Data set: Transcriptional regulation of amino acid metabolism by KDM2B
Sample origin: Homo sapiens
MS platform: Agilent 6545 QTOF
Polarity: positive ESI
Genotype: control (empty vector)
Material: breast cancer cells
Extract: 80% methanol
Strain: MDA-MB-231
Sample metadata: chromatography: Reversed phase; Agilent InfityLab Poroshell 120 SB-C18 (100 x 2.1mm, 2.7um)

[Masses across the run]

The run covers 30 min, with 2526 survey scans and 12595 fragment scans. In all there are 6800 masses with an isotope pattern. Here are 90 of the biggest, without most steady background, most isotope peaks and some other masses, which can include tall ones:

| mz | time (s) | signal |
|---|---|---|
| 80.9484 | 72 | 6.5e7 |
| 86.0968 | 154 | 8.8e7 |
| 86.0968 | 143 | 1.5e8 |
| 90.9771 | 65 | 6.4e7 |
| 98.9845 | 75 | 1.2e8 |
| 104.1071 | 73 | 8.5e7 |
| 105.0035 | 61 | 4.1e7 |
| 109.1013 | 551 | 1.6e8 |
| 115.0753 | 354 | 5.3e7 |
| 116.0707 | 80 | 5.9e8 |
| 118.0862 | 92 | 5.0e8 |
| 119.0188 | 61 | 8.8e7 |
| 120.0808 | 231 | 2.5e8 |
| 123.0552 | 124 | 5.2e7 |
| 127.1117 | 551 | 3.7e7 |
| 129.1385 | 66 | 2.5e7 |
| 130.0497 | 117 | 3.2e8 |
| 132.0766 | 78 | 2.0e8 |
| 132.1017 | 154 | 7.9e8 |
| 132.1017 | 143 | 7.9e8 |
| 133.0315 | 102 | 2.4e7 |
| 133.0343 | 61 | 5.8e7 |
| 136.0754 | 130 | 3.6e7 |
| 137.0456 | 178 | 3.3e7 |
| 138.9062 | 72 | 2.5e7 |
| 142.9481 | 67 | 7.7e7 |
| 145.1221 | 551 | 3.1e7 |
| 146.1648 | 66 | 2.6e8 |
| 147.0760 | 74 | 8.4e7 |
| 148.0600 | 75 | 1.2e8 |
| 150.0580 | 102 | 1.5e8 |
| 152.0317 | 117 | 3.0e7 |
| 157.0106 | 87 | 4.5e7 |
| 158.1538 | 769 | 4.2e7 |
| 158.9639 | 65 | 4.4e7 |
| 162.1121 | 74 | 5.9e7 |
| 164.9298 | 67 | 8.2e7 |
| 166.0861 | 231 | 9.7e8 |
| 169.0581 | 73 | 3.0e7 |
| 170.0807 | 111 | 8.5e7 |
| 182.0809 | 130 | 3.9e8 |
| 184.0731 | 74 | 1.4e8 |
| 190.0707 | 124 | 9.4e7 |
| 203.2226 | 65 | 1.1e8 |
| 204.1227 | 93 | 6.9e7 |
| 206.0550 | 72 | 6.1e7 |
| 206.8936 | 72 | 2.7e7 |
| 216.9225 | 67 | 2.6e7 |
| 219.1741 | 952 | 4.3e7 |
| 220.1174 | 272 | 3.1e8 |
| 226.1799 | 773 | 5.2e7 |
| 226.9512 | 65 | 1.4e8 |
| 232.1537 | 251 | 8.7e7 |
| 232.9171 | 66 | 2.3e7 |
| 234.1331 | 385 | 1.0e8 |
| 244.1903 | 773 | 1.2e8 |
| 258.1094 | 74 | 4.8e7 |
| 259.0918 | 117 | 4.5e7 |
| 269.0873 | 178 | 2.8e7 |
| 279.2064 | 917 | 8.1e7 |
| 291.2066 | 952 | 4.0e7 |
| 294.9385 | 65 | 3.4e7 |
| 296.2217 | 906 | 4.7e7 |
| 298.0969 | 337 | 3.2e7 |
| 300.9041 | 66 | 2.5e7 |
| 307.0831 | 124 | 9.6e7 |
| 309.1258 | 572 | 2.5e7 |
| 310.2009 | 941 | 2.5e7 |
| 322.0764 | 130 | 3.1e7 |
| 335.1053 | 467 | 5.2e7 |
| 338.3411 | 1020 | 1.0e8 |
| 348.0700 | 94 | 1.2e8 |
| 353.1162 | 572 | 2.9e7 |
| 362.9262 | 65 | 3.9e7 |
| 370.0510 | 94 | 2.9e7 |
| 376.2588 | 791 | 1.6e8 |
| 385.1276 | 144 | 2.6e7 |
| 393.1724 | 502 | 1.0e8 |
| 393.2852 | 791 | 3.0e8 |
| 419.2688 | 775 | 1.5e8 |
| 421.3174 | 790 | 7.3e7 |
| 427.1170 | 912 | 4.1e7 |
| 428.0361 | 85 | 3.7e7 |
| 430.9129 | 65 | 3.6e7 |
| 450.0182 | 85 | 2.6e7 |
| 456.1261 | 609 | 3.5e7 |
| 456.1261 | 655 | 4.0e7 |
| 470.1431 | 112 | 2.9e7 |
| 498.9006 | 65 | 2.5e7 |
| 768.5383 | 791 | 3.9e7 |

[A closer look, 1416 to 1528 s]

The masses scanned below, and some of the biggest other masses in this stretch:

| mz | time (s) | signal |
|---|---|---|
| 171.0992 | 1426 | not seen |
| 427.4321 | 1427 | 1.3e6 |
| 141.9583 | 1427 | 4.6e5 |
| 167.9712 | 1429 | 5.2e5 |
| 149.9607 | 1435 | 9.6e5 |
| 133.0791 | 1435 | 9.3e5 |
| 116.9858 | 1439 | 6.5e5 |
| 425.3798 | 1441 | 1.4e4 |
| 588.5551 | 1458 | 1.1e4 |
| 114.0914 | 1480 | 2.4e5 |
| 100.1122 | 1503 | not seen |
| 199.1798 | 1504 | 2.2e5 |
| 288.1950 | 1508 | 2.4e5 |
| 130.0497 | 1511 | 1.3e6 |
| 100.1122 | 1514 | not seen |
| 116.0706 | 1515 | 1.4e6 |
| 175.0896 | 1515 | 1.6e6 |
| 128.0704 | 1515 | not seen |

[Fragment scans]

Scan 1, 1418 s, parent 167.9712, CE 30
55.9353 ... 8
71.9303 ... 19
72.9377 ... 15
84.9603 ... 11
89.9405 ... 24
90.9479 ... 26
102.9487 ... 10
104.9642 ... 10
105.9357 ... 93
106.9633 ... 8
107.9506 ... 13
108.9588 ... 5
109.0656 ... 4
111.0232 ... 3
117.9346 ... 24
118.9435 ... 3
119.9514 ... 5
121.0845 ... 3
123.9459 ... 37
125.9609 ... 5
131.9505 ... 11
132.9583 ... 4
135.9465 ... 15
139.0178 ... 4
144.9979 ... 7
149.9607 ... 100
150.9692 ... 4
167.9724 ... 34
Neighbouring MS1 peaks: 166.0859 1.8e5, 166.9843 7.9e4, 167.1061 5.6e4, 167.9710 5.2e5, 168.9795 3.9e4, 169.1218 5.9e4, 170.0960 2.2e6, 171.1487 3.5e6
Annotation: Likely inorganic or metal-containing ion. Confidence 0.80.

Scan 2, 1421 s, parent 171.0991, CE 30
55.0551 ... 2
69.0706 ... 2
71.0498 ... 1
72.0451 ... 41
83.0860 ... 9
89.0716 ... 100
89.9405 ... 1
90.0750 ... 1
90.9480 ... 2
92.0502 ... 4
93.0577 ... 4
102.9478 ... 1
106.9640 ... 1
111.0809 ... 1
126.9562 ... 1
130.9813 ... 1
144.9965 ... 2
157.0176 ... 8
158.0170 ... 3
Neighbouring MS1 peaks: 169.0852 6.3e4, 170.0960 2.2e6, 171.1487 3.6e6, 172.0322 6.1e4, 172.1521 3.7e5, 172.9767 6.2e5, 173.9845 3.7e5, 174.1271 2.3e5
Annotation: Ion formula C12H12N+; adduct and structure open. The selected precursor is its M+1 isotope peak.

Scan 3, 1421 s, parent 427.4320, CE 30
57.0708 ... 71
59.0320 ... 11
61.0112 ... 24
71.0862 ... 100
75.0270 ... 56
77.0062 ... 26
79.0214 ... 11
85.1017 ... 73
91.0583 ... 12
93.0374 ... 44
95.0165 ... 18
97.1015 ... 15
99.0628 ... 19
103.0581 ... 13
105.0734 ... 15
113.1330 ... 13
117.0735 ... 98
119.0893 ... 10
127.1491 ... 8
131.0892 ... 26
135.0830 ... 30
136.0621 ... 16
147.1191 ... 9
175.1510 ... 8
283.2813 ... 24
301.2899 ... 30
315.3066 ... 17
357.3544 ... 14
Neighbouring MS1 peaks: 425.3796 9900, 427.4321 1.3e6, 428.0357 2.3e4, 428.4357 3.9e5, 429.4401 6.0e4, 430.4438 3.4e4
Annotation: Fragments with one fitting formula: 136.0621 C5H6N5+, 113.1330 C8H17+, 97.1015 C7H13+, 85.1017 C6H13+, 71.0862 C5H11+. Often a marker: 136.0621 (protonated adenine); isomers are possible.

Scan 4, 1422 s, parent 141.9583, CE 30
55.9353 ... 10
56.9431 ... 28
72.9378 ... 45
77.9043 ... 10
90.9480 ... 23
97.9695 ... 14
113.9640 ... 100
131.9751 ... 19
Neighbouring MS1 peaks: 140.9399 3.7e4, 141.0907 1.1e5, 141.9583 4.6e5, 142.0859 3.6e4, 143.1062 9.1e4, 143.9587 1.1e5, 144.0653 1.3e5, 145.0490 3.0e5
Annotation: Likely inorganic or metal-containing ion. Confidence 0.80.

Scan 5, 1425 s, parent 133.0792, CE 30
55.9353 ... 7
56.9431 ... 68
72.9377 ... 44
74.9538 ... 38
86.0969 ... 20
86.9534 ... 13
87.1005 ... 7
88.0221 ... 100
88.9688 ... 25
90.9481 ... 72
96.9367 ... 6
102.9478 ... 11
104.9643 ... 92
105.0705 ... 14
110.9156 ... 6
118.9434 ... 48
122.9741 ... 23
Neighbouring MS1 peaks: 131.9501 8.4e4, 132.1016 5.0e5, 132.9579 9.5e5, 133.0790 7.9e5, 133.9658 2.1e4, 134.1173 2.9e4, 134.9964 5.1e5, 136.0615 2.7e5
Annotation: Tentative composition C5H13N2S+. Some main peaks are unassigned, so the spectrum may be mixed. The spectrum may be mixed.

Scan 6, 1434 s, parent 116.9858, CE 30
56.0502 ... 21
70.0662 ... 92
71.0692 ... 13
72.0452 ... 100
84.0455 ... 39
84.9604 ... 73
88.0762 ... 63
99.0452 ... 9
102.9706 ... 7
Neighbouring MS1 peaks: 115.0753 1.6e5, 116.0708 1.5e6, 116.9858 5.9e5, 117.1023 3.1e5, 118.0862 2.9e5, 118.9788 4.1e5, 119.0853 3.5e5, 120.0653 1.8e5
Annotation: Losses from the precursor: CH4O to 84.9604.

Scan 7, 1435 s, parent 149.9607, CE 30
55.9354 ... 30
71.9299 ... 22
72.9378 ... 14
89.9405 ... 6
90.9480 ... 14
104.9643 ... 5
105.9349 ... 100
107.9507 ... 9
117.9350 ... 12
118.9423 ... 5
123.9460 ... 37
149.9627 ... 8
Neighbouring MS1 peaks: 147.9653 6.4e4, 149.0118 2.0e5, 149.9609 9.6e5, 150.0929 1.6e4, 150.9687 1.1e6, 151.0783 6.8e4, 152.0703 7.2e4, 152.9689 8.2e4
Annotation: Likely inorganic or metal-containing ion. Confidence 0.80.

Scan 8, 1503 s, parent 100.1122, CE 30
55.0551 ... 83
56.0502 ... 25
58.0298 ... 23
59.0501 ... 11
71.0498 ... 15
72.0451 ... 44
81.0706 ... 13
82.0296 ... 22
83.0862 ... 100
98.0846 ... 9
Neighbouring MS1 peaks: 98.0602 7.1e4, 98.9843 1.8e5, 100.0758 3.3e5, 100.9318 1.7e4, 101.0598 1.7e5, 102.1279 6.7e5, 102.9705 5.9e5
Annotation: C6H14N+; most likely C6H13N as [M+H]+. No structure assigned. Confidence 0.95.
Candidates for C6H13N [M+H]+, with the chance of each: Cyclohexylamine, NC1CCCCC1 0.43; not listed 0.57
Peak assignments: 55.0551 C4H7+; 56.0502 C3H6N+; 83.0862 C6H11+

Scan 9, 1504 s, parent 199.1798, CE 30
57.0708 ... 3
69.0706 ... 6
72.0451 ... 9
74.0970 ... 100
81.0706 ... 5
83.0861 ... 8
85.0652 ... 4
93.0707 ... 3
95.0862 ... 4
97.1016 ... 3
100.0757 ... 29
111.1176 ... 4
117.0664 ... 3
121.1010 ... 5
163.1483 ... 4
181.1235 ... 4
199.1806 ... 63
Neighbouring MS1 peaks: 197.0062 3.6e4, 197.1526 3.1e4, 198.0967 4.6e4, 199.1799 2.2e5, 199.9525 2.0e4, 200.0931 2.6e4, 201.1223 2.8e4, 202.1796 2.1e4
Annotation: C11H23N2O+; most likely C11H22N2O as [M+H]+. No structure assigned. Confidence 0.96. Class: Organic carbonic acids and derivatives.
Candidates for C11H22N2O [M+H]+, with the chance of each: 3-cyclohexyl-1,1-diethylurea, CCN(CC)C(=O)NC1CCCCC1 0.27; not listed 0.73
Peak assignments: 69.0706 C5H9+; 72.0451 C3H6NO+; 74.0970 C4H12N+; 81.0706 C6H9+; 83.0861 C6H11+; 95.0862 C7H11+; 100.0757 C5H10NO+; 111.1176 C8H15+; 121.1010 C9H13+; 199.1806 C11H23N2O+ precursor

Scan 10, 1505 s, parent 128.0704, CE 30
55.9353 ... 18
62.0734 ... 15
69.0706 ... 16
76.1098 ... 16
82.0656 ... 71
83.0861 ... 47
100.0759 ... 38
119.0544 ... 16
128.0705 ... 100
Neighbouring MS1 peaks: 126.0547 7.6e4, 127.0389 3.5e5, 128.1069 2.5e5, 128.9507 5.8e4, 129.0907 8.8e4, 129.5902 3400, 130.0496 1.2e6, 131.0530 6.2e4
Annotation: Ion formula C6H10NO2+; adduct and structure open. Confidence 0.95.
Candidates for C6H9NO2 [M+H]+, with the chance of each: 4-methyl-2-oxa-5-azabicyclo[2.2.1]heptan-3-one, CC12CC(CN1)OC2=O 0.12; 3,5-dimethyl-2,3-dihydro-1,4-oxazin-6-one, CC1=NC(C)COC1=O 0.04; N-(2-oxocyclopentyl)formamide, O=CNC1CCCC1=O 0.03; not listed 0.81
Peak assignments: 69.0706 C5H9+; 82.0656 C5H8N+; 100.0759 C5H10NO+; 128.0705 C6H10NO2+ precursor

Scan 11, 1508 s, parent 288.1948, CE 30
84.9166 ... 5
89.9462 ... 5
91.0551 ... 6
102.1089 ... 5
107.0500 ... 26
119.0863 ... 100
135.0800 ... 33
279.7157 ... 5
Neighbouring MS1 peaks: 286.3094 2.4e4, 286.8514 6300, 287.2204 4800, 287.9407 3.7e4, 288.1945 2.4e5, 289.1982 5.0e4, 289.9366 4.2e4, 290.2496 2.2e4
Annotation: C18H26NO2+; most likely C18H22O2 as [M+NH4]+. No structure assigned. Confidence 0.97. Class: Benzene and substituted derivatives.
Candidates for C18H22O2 [M+NH4]+, with the chance of each: Dicumyl peroxide, CC(C)(OOC(C)(C)c1ccccc1)c1ccccc1 0.10; not listed 0.90
Peak assignments: 91.0551 C7H7+; 107.0500 C7H7O+; 119.0863 C9H11+; 135.0800 C9H11O+

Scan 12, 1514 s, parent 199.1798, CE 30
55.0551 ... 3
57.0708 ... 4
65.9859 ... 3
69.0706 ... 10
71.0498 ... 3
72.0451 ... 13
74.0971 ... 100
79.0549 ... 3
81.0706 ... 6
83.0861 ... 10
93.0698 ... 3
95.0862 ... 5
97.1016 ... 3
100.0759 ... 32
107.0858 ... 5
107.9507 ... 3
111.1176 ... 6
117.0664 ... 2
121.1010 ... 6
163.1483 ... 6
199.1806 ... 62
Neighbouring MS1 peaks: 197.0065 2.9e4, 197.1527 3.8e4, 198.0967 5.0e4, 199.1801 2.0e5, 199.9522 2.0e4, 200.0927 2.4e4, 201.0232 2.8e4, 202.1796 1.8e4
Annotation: C11H23N2O+; most likely C11H22N2O as [M+H]+. No structure assigned. Confidence 0.97. Class: Organic carbonic acids and derivatives.
Candidates for C11H22N2O [M+H]+, with the chance of each: 3-cyclohexyl-1,1-diethylurea, CCN(CC)C(=O)NC1CCCCC1 0.27; not listed 0.73
Peak assignments: 57.0708 C4H9+; 69.0706 C5H9+; 72.0451 C3H6NO+; 74.0971 C4H12N+; 81.0706 C6H9+; 83.0861 C6H11+; 95.0862 C7H11+; 100.0759 C5H10NO+; 107.0858 C8H11+; 111.1176 C8H15+; 121.1010 C9H13+; 199.1806 C11H23N2O+ precursor

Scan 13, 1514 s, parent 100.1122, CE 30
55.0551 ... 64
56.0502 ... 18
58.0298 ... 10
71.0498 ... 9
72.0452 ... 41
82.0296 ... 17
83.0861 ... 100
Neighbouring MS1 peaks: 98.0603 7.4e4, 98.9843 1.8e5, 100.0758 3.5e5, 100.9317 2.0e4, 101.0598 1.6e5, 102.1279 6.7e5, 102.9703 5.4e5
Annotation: C6H14N+; most likely C6H13N as [M+H]+. No structure assigned. Confidence 0.96.
Candidates for C6H13N [M+H]+, with the chance of each: Cyclohexylamine, NC1CCCCC1 0.43; not listed 0.57
Peak assignments: 55.0551 C4H7+; 56.0502 C3H6N+; 83.0861 C6H11+

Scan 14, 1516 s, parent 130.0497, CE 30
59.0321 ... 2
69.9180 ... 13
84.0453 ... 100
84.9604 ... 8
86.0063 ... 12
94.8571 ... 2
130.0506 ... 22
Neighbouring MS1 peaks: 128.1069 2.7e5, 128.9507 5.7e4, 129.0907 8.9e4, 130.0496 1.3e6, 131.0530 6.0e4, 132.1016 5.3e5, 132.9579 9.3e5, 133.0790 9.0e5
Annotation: Ion formula C5H8NO3+; adduct and structure open. Confidence 0.99. Class: Carboxylic acids and derivatives.
Peak assignments: 84.0453 C4H6NO+; 130.0506 C5H8NO3+ precursor

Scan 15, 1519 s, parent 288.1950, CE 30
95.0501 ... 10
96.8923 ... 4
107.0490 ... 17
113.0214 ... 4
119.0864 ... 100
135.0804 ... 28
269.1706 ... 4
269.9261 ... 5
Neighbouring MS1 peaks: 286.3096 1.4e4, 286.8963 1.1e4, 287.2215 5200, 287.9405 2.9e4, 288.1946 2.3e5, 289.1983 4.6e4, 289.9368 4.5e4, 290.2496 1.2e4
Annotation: C18H26NO2+; most likely C18H22O2 as [M+NH4]+. No structure assigned. Confidence 0.97. Class: Benzene and substituted derivatives.
Candidates for C18H22O2 [M+NH4]+, with the chance of each: Dicumyl peroxide, CC(C)(OOC(C)(C)c1ccccc1)c1ccccc1 0.10; not listed 0.90
Peak assignments: 95.0501 C6H7O+; 107.0490 C7H7O+; 119.0864 C9H11+; 135.0804 C9H11O+

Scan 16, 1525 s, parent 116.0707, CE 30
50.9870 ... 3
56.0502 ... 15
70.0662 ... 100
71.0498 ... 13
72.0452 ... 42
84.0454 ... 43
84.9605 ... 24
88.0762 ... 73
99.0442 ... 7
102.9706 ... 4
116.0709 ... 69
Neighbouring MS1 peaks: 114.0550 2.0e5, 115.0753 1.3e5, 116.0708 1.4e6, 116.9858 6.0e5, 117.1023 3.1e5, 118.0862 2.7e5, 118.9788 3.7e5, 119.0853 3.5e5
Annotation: C5H10NO2+; most likely C5H9NO2 as [M+H]+. No structure assigned. Confidence 0.77.
Peak assignments: 56.0502 C3H6N+; 70.0662 C4H8N+; 71.0498 C4H7O+; 72.0452 C3H6NO+; 84.0454 C4H6NO+; 88.0762 C4H10NO+; 99.0442 C5H7O2+; 116.0709 C5H10NO2+ precursor

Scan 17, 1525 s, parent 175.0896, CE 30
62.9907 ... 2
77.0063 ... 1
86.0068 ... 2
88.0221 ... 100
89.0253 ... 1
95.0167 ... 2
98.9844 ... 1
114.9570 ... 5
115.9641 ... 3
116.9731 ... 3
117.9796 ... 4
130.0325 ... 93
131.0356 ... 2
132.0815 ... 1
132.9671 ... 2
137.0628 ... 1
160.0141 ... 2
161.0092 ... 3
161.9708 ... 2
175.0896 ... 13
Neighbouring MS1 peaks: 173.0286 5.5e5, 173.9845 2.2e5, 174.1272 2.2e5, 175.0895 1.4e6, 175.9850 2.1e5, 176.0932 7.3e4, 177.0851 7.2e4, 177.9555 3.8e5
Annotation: C7H15N2OS+; most likely C7H14N2OS as [M+H]+. No structure assigned. Confidence 0.89.
Candidates for C7H14N2OS [M+H]+, with the chance of each: N,N-dimethylmorpholine-4-carbothioamide, CN(C)C(=S)N1CCOCC1 0.36; not listed 0.64
Peak assignments: 88.0221 C3H6NS+; 130.0325 C5H8NOS+; 175.0896 C7H15N2OS+ precursor

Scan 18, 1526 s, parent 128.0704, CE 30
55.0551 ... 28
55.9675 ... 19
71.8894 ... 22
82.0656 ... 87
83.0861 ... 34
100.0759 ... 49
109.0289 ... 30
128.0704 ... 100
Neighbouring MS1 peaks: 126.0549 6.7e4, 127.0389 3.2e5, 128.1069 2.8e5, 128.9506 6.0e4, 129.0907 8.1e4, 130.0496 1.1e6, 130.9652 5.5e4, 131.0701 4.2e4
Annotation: Ion formula C6H10NO2+; adduct and structure open. Confidence 1.00.
Candidates, with the chance of each: O=C(O)C1=NCCCC1 as [M+H]+ 0.15; Isoguvacine, O=C(O)C1=CCNCC1 as [M+H]+ 0.07; O=C(O)C1CCC(O)CN1 as [M+H-H2O]+ 0.04; 4-Methylene-proline, C=C1CNC(C(=O)O)C1 as [M+H]+ 0.04; not listed 0.70
Peak assignments: 55.0551 C4H7+; 82.0656 C5H8N+; 100.0759 C5H10NO+; 128.0704 C6H10NO2+ precursor

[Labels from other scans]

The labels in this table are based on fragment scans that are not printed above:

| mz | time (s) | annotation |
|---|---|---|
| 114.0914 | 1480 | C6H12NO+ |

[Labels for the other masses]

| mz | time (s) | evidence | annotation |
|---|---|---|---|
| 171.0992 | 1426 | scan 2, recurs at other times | perhaps an isotope peak of C12H12N+ (not in the survey scan, so doubtful) (perhaps background, or a peak's tail) |
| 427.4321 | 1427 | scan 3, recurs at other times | unlabelled (perhaps background, or a peak's tail) |
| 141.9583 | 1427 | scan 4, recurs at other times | probably an inorganic or metal-containing ion (perhaps background, or a peak's tail) |
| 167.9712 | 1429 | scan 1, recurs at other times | probably an inorganic or metal-containing ion (perhaps background, or a peak's tail) |
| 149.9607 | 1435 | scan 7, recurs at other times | probably an inorganic or metal-containing ion (perhaps background, or a peak's tail) |
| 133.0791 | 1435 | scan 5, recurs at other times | tentatively C5H13N2S+ (the spectrum may be mixed) (perhaps background, or a peak's tail) |
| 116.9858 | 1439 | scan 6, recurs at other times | unlabelled (perhaps background, or a peak's tail) |
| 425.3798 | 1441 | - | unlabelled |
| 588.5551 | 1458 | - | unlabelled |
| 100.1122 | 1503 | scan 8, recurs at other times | probably C6H13N [M+H]+ (not in the survey scan, so doubtful) (perhaps background, or a peak's tail) |
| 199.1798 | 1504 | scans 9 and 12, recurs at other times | probably C11H22N2O [M+H]+ (perhaps background, or a peak's tail) |
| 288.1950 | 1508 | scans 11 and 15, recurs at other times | probably C18H22O2 [M+NH4]+ (perhaps background, or a peak's tail) |
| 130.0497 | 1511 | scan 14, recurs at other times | C5H8NO3+ (perhaps background, or a peak's tail) |
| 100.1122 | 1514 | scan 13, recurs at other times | probably C6H13N [M+H]+ (not in the survey scan, so doubtful) (perhaps background, or a peak's tail) |
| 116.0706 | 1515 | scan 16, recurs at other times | probably C5H9NO2 [M+H]+ (perhaps background, or a peak's tail) |
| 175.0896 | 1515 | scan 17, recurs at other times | probably C7H14N2OS [M+H]+ (perhaps background, or a peak's tail) |
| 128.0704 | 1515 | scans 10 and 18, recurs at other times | C6H10NO2+ (not in the survey scan, so doubtful) (perhaps background, or a peak's tail) |